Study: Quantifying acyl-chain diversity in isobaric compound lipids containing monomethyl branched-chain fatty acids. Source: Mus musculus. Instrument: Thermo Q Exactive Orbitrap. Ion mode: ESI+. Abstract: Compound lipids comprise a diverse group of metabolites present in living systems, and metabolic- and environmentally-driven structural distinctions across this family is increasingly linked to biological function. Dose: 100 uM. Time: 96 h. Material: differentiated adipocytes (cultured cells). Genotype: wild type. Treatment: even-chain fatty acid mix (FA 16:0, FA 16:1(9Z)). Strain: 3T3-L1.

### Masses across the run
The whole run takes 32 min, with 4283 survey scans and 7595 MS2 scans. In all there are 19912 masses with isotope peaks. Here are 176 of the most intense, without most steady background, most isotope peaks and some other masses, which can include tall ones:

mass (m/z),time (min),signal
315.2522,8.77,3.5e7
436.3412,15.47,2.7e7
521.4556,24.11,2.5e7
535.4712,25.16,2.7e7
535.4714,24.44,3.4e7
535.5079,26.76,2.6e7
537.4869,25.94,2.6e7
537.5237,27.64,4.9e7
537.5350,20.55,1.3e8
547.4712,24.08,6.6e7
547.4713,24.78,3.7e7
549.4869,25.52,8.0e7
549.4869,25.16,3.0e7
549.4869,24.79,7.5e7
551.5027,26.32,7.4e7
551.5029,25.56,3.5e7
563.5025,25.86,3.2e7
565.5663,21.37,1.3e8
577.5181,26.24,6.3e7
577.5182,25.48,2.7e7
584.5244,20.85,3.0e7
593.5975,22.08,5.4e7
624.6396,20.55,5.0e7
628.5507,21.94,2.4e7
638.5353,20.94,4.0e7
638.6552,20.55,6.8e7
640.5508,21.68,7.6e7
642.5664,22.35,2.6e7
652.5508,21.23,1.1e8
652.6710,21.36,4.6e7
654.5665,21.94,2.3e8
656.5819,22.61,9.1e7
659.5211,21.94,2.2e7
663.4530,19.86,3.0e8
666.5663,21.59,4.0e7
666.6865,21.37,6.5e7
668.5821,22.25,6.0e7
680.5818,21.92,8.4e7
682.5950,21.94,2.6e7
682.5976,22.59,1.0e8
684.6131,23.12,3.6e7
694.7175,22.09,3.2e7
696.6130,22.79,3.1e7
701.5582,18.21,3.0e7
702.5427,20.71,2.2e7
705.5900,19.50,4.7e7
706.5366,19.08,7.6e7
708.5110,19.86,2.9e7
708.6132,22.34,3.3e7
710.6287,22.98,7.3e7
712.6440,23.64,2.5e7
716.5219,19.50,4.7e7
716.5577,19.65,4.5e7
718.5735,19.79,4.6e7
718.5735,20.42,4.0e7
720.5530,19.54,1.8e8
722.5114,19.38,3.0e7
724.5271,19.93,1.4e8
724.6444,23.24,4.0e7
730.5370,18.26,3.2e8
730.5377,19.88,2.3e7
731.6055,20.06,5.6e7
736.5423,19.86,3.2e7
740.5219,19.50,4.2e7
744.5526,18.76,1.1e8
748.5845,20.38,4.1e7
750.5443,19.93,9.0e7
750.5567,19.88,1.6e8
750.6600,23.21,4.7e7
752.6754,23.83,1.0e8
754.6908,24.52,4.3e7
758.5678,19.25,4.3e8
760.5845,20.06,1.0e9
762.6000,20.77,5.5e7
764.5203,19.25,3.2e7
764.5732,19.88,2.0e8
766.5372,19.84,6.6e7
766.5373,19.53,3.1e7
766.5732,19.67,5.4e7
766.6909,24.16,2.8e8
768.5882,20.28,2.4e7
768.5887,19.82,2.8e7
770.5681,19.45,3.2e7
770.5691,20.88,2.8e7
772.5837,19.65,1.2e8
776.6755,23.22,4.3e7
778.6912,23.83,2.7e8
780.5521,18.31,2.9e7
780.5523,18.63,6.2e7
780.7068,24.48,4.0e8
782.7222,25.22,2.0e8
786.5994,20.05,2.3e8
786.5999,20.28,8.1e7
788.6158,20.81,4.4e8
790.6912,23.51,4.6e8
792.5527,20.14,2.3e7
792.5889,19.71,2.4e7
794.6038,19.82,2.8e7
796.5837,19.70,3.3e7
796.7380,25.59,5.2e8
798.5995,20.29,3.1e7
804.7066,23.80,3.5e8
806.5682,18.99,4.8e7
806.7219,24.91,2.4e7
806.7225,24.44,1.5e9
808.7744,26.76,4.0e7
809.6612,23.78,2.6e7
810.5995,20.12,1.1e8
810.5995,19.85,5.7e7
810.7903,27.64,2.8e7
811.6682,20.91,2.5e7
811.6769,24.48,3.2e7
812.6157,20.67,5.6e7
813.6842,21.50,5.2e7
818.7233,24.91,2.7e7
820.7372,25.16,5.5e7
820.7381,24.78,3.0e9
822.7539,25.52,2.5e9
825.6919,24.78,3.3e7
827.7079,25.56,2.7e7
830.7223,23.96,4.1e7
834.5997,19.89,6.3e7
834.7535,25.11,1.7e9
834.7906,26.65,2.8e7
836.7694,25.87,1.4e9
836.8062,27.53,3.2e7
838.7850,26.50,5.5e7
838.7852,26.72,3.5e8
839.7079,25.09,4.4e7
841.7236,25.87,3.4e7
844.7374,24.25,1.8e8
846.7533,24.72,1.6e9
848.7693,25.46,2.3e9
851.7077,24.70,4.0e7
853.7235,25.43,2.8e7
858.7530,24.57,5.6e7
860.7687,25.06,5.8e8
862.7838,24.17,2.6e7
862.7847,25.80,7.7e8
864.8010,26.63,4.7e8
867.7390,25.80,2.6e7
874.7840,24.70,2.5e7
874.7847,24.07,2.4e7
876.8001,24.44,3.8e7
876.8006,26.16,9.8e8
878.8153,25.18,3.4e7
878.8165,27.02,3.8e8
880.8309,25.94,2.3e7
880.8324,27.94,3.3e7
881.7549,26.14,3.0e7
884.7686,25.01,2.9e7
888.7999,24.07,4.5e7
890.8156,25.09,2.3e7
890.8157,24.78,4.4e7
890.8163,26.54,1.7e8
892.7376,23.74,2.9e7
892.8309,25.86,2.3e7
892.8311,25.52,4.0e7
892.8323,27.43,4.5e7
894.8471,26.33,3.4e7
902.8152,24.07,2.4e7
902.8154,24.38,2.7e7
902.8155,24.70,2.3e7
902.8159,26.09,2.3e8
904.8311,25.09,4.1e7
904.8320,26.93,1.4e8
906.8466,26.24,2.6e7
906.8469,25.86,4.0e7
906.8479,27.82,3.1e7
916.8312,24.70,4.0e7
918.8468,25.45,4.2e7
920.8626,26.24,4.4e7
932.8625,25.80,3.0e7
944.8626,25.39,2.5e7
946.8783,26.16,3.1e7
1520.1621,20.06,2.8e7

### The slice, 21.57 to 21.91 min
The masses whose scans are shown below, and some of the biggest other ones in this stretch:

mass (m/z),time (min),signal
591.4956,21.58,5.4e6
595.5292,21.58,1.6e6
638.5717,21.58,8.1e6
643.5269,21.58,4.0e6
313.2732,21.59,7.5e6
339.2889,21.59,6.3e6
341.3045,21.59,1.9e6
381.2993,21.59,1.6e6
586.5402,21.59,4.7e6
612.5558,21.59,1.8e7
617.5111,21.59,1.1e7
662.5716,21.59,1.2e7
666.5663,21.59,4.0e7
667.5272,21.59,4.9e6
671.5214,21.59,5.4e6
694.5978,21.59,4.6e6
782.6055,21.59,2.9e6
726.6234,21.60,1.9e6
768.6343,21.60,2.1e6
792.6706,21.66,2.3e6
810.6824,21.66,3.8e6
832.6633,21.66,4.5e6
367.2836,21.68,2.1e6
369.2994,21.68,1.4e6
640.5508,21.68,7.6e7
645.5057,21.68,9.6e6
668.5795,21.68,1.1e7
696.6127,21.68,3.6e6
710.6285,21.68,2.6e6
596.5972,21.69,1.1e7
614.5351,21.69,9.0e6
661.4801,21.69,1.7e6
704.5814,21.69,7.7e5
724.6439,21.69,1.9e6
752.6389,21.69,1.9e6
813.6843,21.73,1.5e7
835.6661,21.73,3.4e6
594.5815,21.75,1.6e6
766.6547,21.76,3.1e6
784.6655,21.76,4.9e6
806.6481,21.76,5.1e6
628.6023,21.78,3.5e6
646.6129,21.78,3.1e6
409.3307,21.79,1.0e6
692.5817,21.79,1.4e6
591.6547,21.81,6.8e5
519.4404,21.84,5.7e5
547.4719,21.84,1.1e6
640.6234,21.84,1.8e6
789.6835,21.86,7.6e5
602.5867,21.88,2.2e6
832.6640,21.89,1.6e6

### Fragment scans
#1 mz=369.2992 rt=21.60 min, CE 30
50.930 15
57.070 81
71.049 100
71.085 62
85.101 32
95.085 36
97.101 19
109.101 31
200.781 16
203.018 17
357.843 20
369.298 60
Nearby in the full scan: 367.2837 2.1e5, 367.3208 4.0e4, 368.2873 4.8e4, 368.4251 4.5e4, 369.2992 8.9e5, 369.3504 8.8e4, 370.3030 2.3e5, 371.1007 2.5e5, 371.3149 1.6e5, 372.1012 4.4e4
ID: The ion is C22H41O4+. Possibly formed in the source.
Peak formulas, by exact mass:
  369.298: precursor
  109.101: C8H13+
  97.101: C7H13+
  95.085: C7H11+
  85.101: C6H13+
  71.085: C5H11+
  71.049: C4H7O+
  57.070: C4H9+

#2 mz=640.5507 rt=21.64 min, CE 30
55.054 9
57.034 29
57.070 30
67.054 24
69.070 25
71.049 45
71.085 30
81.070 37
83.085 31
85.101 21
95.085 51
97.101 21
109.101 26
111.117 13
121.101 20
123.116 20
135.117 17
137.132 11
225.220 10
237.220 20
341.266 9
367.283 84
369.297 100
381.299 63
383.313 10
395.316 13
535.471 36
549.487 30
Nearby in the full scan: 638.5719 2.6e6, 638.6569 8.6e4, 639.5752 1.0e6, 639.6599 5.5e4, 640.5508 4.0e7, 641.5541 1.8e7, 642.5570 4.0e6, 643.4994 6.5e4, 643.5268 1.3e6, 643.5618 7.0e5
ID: The ion is C38H74NO6+. Class: Glycerolipids.
Peak formulas, by exact mass:
  549.487: C35H65O4+ (loss of C3H9NO2)
  535.471: C34H63O4+
  383.313: C23H43O4+
  381.299: C23H41O4+
  367.283: C22H39O4+
  237.220: C16H29O+
  137.132: C10H17+
  135.117: C10H15+
  123.116: C9H15+
  121.101: C9H13+
  111.117: C8H15+
  109.101: C8H13+
  97.101: C7H13+
  95.085: C7H11+
  85.101: C6H13+
  83.085: C6H11+
  81.070: C6H9+
  71.085: C5H11+
  71.049: C4H7O+
  69.070: C5H9+
  67.054: C5H7+
  57.070: C4H9+
  57.034: C3H5O+
  55.054: C4H7+

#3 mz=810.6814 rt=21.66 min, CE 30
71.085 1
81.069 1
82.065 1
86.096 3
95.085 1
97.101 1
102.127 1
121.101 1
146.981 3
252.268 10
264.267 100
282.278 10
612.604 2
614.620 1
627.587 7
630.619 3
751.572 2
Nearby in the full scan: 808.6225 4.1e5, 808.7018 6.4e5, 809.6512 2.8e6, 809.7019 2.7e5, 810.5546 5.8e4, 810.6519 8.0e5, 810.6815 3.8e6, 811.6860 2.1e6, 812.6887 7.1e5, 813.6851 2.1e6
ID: Lipid: HexCer 18:1;O2/24:1 (C48H91NO8, [M+H]+).
Peak formulas, by exact mass:
  282.278: C18H36NO+
  264.267: C18H34N+
  252.268: C17H34N+

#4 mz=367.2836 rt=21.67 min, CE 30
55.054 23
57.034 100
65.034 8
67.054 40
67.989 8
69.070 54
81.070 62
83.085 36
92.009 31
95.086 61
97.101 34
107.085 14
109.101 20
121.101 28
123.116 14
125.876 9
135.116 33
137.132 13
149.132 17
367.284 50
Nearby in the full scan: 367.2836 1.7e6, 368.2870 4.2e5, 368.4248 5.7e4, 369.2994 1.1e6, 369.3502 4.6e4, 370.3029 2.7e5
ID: Comes out with scan 2, whose fragments include this mass, so it may be a piece formed before the scan. Going by this scan only: The ion is C22H39O4+.
Peak formulas, by exact mass:
  367.284: precursor
  149.132: C11H17+
  137.132: C10H17+
  135.116: C10H15+
  123.116: C9H15+
  121.101: C9H13+
  109.101: C8H13+
  107.085: C8H11+
  97.101: C7H13+
  95.086: C7H11+
  83.085: C6H11+
  81.070: C6H9+
  69.070: C5H9+
  67.054: C5H7+
  57.034: C3H5O+
  55.054: C4H7+

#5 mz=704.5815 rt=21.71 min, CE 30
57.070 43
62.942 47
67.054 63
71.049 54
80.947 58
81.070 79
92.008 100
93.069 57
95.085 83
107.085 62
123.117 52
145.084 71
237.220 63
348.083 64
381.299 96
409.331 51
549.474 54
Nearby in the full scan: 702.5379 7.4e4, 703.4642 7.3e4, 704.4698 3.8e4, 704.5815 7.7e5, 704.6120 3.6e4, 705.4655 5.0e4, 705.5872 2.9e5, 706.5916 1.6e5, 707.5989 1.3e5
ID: Tentative composition C43H78NO6+. A better scan would help confirm this.
Peak formulas, by exact mass:
  549.474: C34H63NO4+•
  409.331: C25H45O4+
  381.299: C23H41O4+
  237.220: C16H29O+
  123.117: C9H15+
  107.085: C8H11+
  95.085: C7H11+
  93.069: C7H9+
  81.070: C6H9+
  71.049: C4H7O+
  67.054: C5H7+
  57.070: C4H9+

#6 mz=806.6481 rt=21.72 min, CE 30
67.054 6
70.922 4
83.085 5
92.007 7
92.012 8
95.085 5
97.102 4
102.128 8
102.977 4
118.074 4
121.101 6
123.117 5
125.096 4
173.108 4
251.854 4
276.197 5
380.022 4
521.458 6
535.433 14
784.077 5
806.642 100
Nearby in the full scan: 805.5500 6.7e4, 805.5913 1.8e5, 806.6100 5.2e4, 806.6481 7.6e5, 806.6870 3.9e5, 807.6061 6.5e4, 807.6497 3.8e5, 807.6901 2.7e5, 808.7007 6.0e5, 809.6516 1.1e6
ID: Lipid HexCer 40:1;O2 (C46H89NO8, [M+Na]+); chains and positions are not fixed. Another ion of the same compound would help confirm this.
Peak formulas, by exact mass:
  806.642: precursor
  125.096: C8H13O+
  123.117: C9H15+
  121.101: C9H13+
  102.128: C6H16N+
  97.102: C7H13+
  95.085: C7H11+
  83.085: C6H11+
  67.054: C5H7+

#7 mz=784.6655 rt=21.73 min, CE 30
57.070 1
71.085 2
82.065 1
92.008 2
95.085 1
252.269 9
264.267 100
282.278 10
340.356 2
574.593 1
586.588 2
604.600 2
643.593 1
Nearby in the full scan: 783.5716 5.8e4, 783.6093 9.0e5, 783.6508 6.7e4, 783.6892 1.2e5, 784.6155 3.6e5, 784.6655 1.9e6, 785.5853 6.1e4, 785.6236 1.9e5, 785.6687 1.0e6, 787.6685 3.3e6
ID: Elutes with scan 6, and the two masses fit one molecule, C46H89NO8, as [M+Na]+ there and [M+H]+ here. The fragments point to hexosylceramide: HexCer 18:1;O2/22:0, C46H89NO8, [M+H]+.
Peak formulas, by exact mass:
  282.278: C18H36NO+
  264.267: C18H34N+
  252.269: C17H34N+

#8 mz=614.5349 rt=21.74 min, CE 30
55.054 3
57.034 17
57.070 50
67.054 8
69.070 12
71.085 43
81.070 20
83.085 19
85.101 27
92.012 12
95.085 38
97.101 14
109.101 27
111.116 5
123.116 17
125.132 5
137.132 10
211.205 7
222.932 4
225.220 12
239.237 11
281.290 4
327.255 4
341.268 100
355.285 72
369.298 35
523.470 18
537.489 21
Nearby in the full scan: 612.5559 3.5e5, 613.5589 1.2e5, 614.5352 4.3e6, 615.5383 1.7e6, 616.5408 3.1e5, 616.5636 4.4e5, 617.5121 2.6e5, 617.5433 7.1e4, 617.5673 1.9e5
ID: Tentative composition C36H72NO6+.
Peak formulas, by exact mass:
  523.470: C33H63O4+ (loss of C3H9NO2)
  369.298: C22H41O4+
  341.268: C20H37O4+
  225.220: C15H29O+
  211.205: C14H27O+
  137.132: C10H17+
  125.132: C9H17+
  123.116: C9H15+
  111.116: C8H15+
  109.101: C8H13+
  97.101: C7H13+
  95.085: C7H11+
  85.101: C6H13+
  83.085: C6H11+
  81.070: C6H9+
  71.085: C5H11+
  69.070: C5H9+
  67.054: C5H7+
  57.070: C4H9+
  57.034: C3H5O+

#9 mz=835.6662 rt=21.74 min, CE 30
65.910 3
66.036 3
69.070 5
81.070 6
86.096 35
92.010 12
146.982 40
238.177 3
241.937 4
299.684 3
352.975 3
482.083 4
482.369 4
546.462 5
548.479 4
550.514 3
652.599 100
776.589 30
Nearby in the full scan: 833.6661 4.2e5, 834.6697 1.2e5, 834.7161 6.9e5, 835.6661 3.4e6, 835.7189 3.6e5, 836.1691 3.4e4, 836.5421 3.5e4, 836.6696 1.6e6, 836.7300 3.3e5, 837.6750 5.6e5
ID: Lipid SM 42:2;O2 (C47H93N2O6P, [M+Na]+); chains and positions are not fixed.
Peak formulas, by exact mass:
  776.589: C44H84NNaO6P+ (loss of C3H9N)
  546.462: C31H65NO4P+
  146.982: C2H5NaO4P+
  92.010: C3H3NNaO+
  86.096: C5H12N+
  81.070: C6H9+
  69.070: C5H9+

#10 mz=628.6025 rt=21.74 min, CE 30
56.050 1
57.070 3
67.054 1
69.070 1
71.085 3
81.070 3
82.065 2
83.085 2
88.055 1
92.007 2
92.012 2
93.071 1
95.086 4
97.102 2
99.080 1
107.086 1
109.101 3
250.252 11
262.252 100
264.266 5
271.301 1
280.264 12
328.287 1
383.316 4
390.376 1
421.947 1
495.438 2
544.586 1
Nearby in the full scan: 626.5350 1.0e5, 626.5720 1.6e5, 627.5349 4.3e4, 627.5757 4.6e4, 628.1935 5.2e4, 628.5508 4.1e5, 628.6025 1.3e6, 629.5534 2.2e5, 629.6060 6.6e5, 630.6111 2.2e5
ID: A weak lead: Cer 42:3;O2, C42H79NO3, [M+H-H2O]+.
Peak formulas, by exact mass:
  262.252: C18H32N+
  250.252: C17H32N+

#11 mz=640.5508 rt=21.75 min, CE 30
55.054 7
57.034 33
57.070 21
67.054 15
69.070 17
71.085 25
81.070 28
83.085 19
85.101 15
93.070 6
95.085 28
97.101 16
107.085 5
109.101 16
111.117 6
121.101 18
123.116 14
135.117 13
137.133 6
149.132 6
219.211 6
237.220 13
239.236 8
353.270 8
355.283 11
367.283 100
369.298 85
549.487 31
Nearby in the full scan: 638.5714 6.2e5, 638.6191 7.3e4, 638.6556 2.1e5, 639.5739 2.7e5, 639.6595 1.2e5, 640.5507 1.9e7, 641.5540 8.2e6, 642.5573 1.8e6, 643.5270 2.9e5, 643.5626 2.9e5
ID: Tentative composition C38H74NO6+.
Peak formulas, by exact mass:
  549.487: C35H65O4+ (loss of C3H9NO2)
  369.298: C22H41O4+
  367.283: C22H39O4+
  355.283: C21H39O4+
  239.236: C16H31O+
  237.220: C16H29O+
  219.211: C16H27+
  149.132: C11H17+
  137.133: C10H17+
  135.117: C10H15+
  123.116: C9H15+
  121.101: C9H13+
  111.117: C8H15+
  109.101: C8H13+
  107.085: C8H11+
  97.101: C7H13+
  95.085: C7H11+
  93.070: C7H9+
  85.101: C6H13+
  83.085: C6H11+
  81.070: C6H9+
  71.085: C5H11+
  69.070: C5H9+
  67.054: C5H7+
  57.070: C4H9+
  57.034: C3H5O+
  55.054: C4H7+

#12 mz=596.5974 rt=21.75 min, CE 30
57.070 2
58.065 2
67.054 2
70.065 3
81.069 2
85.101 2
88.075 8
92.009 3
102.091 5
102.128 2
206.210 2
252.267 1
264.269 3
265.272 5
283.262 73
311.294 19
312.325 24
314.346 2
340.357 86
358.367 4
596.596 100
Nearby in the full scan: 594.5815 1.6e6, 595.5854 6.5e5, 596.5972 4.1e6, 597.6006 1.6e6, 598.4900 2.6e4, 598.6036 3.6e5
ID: The ion is C38H78NO3+.
Peak formulas, by exact mass:
  596.596: precursor
  358.367: C22H48NO2+
  340.357: C22H46NO+
  312.325: C20H42NO+
  311.294: C20H39O2+
  283.262: C18H35O2+

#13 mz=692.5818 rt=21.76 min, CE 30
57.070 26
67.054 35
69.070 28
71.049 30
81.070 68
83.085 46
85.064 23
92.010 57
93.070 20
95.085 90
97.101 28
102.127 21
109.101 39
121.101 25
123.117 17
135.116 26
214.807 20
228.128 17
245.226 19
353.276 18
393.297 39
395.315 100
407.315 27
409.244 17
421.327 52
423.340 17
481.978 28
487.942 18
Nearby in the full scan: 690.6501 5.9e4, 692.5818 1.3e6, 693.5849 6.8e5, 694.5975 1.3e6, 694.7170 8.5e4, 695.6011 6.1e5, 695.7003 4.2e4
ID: The ion is C42H78NO6+. Class: Glycerolipids.
Peak formulas, by exact mass:
  407.315: C25H43O4+
  395.315: C24H43O4+
  393.297: C24H41O4+
  245.226: C18H29+
  135.116: C10H15+
  123.117: C9H15+
  121.101: C9H13+
  109.101: C8H13+
  97.101: C7H13+
  95.085: C7H11+
  93.070: C7H9+
  85.064: C5H9O+
  83.085: C6H11+
  81.070: C6H9+
  71.049: C4H7O+
  69.070: C5H9+
  67.054: C5H7+
  57.070: C4H9+

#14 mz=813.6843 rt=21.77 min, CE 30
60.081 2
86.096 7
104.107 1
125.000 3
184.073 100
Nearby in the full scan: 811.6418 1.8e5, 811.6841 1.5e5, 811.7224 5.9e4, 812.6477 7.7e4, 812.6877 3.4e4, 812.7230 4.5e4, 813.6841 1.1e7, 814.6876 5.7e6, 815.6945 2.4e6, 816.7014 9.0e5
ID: Comes out with scan 9, and together they fit one molecule, C47H93N2O6P, as [M+Na]+ there and [M+H]+ here. [M+H]+ of SM 42:2;O2, C47H93N2O6P (rule-based lipid annotation).
Peak formulas, by exact mass:
  184.073: C5H15NO4P+
  86.096: C5H12N+

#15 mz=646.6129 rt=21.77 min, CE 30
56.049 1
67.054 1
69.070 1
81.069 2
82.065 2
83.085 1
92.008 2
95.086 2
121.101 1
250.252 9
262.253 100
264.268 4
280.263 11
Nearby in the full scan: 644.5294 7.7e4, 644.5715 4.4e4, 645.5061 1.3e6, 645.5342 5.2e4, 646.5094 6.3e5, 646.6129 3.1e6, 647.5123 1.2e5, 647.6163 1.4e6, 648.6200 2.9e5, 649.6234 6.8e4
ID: Likely formula C42H79NO3 ([M+H]+, ion C42H80NO3+). Class: Fatty Acyls.
Peak formulas, by exact mass:
  280.263: C18H34NO+
  262.253: C18H32N+
  250.252: C17H32N+

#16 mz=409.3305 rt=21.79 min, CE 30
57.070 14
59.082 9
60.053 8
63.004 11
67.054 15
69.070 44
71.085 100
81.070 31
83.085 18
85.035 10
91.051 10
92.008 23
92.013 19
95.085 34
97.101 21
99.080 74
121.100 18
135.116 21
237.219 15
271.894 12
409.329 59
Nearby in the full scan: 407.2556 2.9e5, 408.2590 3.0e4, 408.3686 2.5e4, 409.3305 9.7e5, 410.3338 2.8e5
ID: The ion is C25H45O4+. Class: Glycerolipids. Possibly formed in the source.
Peak formulas, by exact mass:
  409.329: precursor
  135.116: C10H15+
  121.100: C9H13+
  99.080: C6H11O+
  97.101: C7H13+
  95.085: C7H11+
  83.085: C6H11+
  81.070: C6H9+
  71.085: C5H11+
  69.070: C5H9+
  67.054: C5H7+
  57.070: C4H9+

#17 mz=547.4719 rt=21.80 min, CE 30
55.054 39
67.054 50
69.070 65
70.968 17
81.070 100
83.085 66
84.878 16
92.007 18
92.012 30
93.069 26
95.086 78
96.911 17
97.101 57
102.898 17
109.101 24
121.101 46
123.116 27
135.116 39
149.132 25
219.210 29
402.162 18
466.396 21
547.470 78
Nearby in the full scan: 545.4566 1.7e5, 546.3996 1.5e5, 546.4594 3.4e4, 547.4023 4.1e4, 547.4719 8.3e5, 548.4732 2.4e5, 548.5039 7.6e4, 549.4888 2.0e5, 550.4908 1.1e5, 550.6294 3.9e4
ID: Likely formula C35H64O5 ([M+H-H2O]+, ion C35H63O4+). Class: Glycerolipids.
Peak formulas, by exact mass:
  547.470: precursor
  219.210: C16H27+
  149.132: C11H17+
  135.116: C10H15+
  123.116: C9H15+
  121.101: C9H13+
  109.101: C8H13+
  97.101: C7H13+
  95.086: C7H11+
  93.069: C7H9+
  83.085: C6H11+
  81.070: C6H9+
  69.070: C5H9+
  67.054: C5H7+
  55.054: C4H7+

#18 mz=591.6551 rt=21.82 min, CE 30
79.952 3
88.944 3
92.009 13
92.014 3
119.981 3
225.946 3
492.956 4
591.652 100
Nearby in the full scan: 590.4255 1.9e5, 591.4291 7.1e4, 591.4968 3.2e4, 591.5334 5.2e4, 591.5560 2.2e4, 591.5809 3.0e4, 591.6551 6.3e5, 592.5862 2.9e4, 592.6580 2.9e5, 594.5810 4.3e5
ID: Likely inorganic or metal-containing ion.

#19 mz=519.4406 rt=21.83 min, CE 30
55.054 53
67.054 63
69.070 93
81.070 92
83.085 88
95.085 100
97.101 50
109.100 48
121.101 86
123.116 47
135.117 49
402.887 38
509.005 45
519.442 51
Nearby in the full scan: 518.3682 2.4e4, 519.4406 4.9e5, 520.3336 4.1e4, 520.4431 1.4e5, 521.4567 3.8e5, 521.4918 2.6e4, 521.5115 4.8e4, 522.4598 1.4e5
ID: The ion is C33H59O4+. Class: Glycerolipids.
Peak formulas, by exact mass:
  519.442: precursor
  135.117: C10H15+
  123.116: C9H15+
  121.101: C9H13+
  109.100: C8H13+
  97.101: C7H13+
  95.085: C7H11+
  83.085: C6H11+
  81.070: C6H9+
  69.070: C5H9+
  67.054: C5H7+
  55.054: C4H7+

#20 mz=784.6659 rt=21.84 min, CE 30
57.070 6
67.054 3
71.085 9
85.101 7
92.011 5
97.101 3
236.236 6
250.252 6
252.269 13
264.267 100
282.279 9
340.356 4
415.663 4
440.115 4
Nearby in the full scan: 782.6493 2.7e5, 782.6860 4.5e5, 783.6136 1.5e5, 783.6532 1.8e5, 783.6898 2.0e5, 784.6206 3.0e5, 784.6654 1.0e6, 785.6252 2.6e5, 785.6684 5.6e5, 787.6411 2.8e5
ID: Comes out with scan 6, and the two masses fit one molecule, C46H89NO8, as [M+Na]+ there and [M+H]+ here. hexosylceramide; HexCer 18:1;O2/22:0; C46H89NO8; [M+H]+.
Peak formulas, by exact mass:
  340.356: C22H46NO+
  282.279: C18H36NO+
  264.267: C18H34N+
  252.269: C17H34N+
  250.252: C17H32N+
  236.236: C16H30N+
  85.101: C6H13+
  71.085: C5H11+
  57.070: C4H9+

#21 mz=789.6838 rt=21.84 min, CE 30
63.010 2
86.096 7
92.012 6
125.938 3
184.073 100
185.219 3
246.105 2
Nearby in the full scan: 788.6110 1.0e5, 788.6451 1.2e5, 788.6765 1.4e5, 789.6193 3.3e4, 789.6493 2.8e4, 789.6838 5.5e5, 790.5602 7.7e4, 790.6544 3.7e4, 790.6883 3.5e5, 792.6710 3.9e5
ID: [M+H]+ of SM 40:0;O2, C45H93N2O6P (rule-based lipid annotation).
Peak formulas, by exact mass:
  184.073: C5H15NO4P+
  86.096: C5H12N+

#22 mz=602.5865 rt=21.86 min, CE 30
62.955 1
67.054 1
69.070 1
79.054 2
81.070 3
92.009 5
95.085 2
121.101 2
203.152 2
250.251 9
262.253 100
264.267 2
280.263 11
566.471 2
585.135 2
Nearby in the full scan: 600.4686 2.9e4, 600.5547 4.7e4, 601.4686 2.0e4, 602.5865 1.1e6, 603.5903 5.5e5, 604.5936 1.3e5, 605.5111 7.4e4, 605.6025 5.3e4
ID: The ion is C40H76NO2+. Class: Fatty Acyls.
Peak formulas, by exact mass:
  280.263: C18H34NO+
  262.253: C18H32N+
  250.251: C17H32N+

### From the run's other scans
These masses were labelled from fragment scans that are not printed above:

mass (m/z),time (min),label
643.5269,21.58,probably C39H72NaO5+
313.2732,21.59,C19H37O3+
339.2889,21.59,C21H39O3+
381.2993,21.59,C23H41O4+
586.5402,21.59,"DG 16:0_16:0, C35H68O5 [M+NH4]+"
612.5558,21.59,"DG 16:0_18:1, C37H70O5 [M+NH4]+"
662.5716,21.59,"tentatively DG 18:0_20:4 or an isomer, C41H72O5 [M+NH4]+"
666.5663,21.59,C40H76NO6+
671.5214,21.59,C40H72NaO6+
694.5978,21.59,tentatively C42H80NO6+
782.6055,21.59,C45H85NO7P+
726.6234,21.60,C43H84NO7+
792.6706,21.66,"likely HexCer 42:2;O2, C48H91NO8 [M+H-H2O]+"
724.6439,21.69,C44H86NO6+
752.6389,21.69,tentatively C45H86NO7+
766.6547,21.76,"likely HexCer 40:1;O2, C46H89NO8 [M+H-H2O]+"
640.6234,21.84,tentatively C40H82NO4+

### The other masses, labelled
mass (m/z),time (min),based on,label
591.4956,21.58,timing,probably [M+Na]+ of the molecule that gives 586.5402 (DG 16:0_16:0)
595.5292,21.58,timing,probably [M+H]+ of the molecule that gives 612.5558 (DG 16:0_18:1)
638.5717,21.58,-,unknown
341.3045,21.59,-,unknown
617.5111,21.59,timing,probably [M+Na]+ of the molecule that gives 612.5558 (DG 16:0_18:1)
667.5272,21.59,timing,probably [M+Na]+ of the molecule that gives 662.5716 (tentatively DG 18:0_20:4 or an isomer)
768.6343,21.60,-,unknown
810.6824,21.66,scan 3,"HexCer 18:1;O2/24:1, C48H91NO8 [M+H]+"
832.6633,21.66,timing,probably [M+Na]+ of the molecule that gives 810.6824 (HexCer 18:1;O2/24:1)
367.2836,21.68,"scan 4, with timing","C22H39O4+, probably an in-source fragment of the molecule that gives 640.5508 (C38H70O6)"
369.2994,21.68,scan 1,C22H41O4+
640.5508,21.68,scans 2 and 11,"C38H74NO6+, which with 645.5057, 661.4801 and 367.2836 fits [M+NH4]+ of C38H70O6"
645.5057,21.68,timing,probably [M+Na]+ of the molecule that gives 640.5508 (C38H70O6)
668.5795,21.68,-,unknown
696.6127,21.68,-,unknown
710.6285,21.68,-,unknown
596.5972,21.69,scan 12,C38H78NO3+
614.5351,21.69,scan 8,tentatively C36H72NO6+
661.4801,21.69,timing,probably [M+K]+ of the molecule that gives 640.5508 (C38H70O6)
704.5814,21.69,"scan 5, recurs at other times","tentatively C43H78NO6+ (perhaps background, or a peak's tail)"
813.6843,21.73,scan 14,"SM 42:2;O2, C47H93N2O6P [M+H]+"
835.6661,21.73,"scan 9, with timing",probably [M+Na]+ of the molecule that gives 813.6843 (SM 42:2;O2)
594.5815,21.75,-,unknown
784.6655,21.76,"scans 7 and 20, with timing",probably [M+H]+ of the molecule that gives 806.6481 (likely HexCer 40:1;O2)
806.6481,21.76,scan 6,"likely HexCer 40:1;O2, C46H89NO8 [M+Na]+"
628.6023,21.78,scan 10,"tentatively Cer 42:3;O2, C42H79NO3 [M+H-H2O]+"
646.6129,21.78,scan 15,probably C42H79NO3 [M+H]+
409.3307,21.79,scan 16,C25H45O4+
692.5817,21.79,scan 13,C42H78NO6+
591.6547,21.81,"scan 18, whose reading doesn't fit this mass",unknown
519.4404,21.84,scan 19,C33H59O4+
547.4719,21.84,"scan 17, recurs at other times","probably C35H64O5 [M+H-H2O]+ (perhaps background, or a peak's tail)"
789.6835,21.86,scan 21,"SM 40:0;O2, C45H93N2O6P [M+H]+"
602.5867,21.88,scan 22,C40H76NO2+
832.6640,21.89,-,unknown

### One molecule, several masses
- At 21.59 min, 3 masses probably come from one molecule, DG 16:0_18:1 (C37H70O5): 612.5558 [M+NH4]+, 595.5292 [M+H]+ and 617.5111 [M+Na]+.
- At 21.59 min, 2 masses probably come from one molecule, DG 16:0_16:0 (C35H68O5): 586.5402 [M+NH4]+ and 591.4956 [M+Na]+.
- At 21.59 min, 2 masses probably come from one molecule, tentatively DG 18:0_20:4 or an isomer (C41H72O5): 662.5716 [M+NH4]+ and 667.5272 [M+Na]+.
- At 21.66 min, 2 masses probably come from one molecule, HexCer 18:1;O2/24:1 (C48H91NO8): 810.6824 [M+H]+ and 832.6633 [M+Na]+.
- At 21.68 min, 4 masses probably come from one molecule, C38H70O6: 640.5508 [M+NH4]+, 645.5057 [M+Na]+, 661.4801 [M+K]+ and 367.2836 fragment.
- At 21.73 min, 2 masses probably come from one molecule, SM 42:2;O2 (C47H93N2O6P): 813.6843 [M+H]+ and 835.6661 [M+Na]+.
- At 21.76 min, 2 masses probably come from one molecule, likely HexCer 40:1;O2 (C46H89NO8): 806.6481 [M+Na]+ and 784.6655 [M+H]+.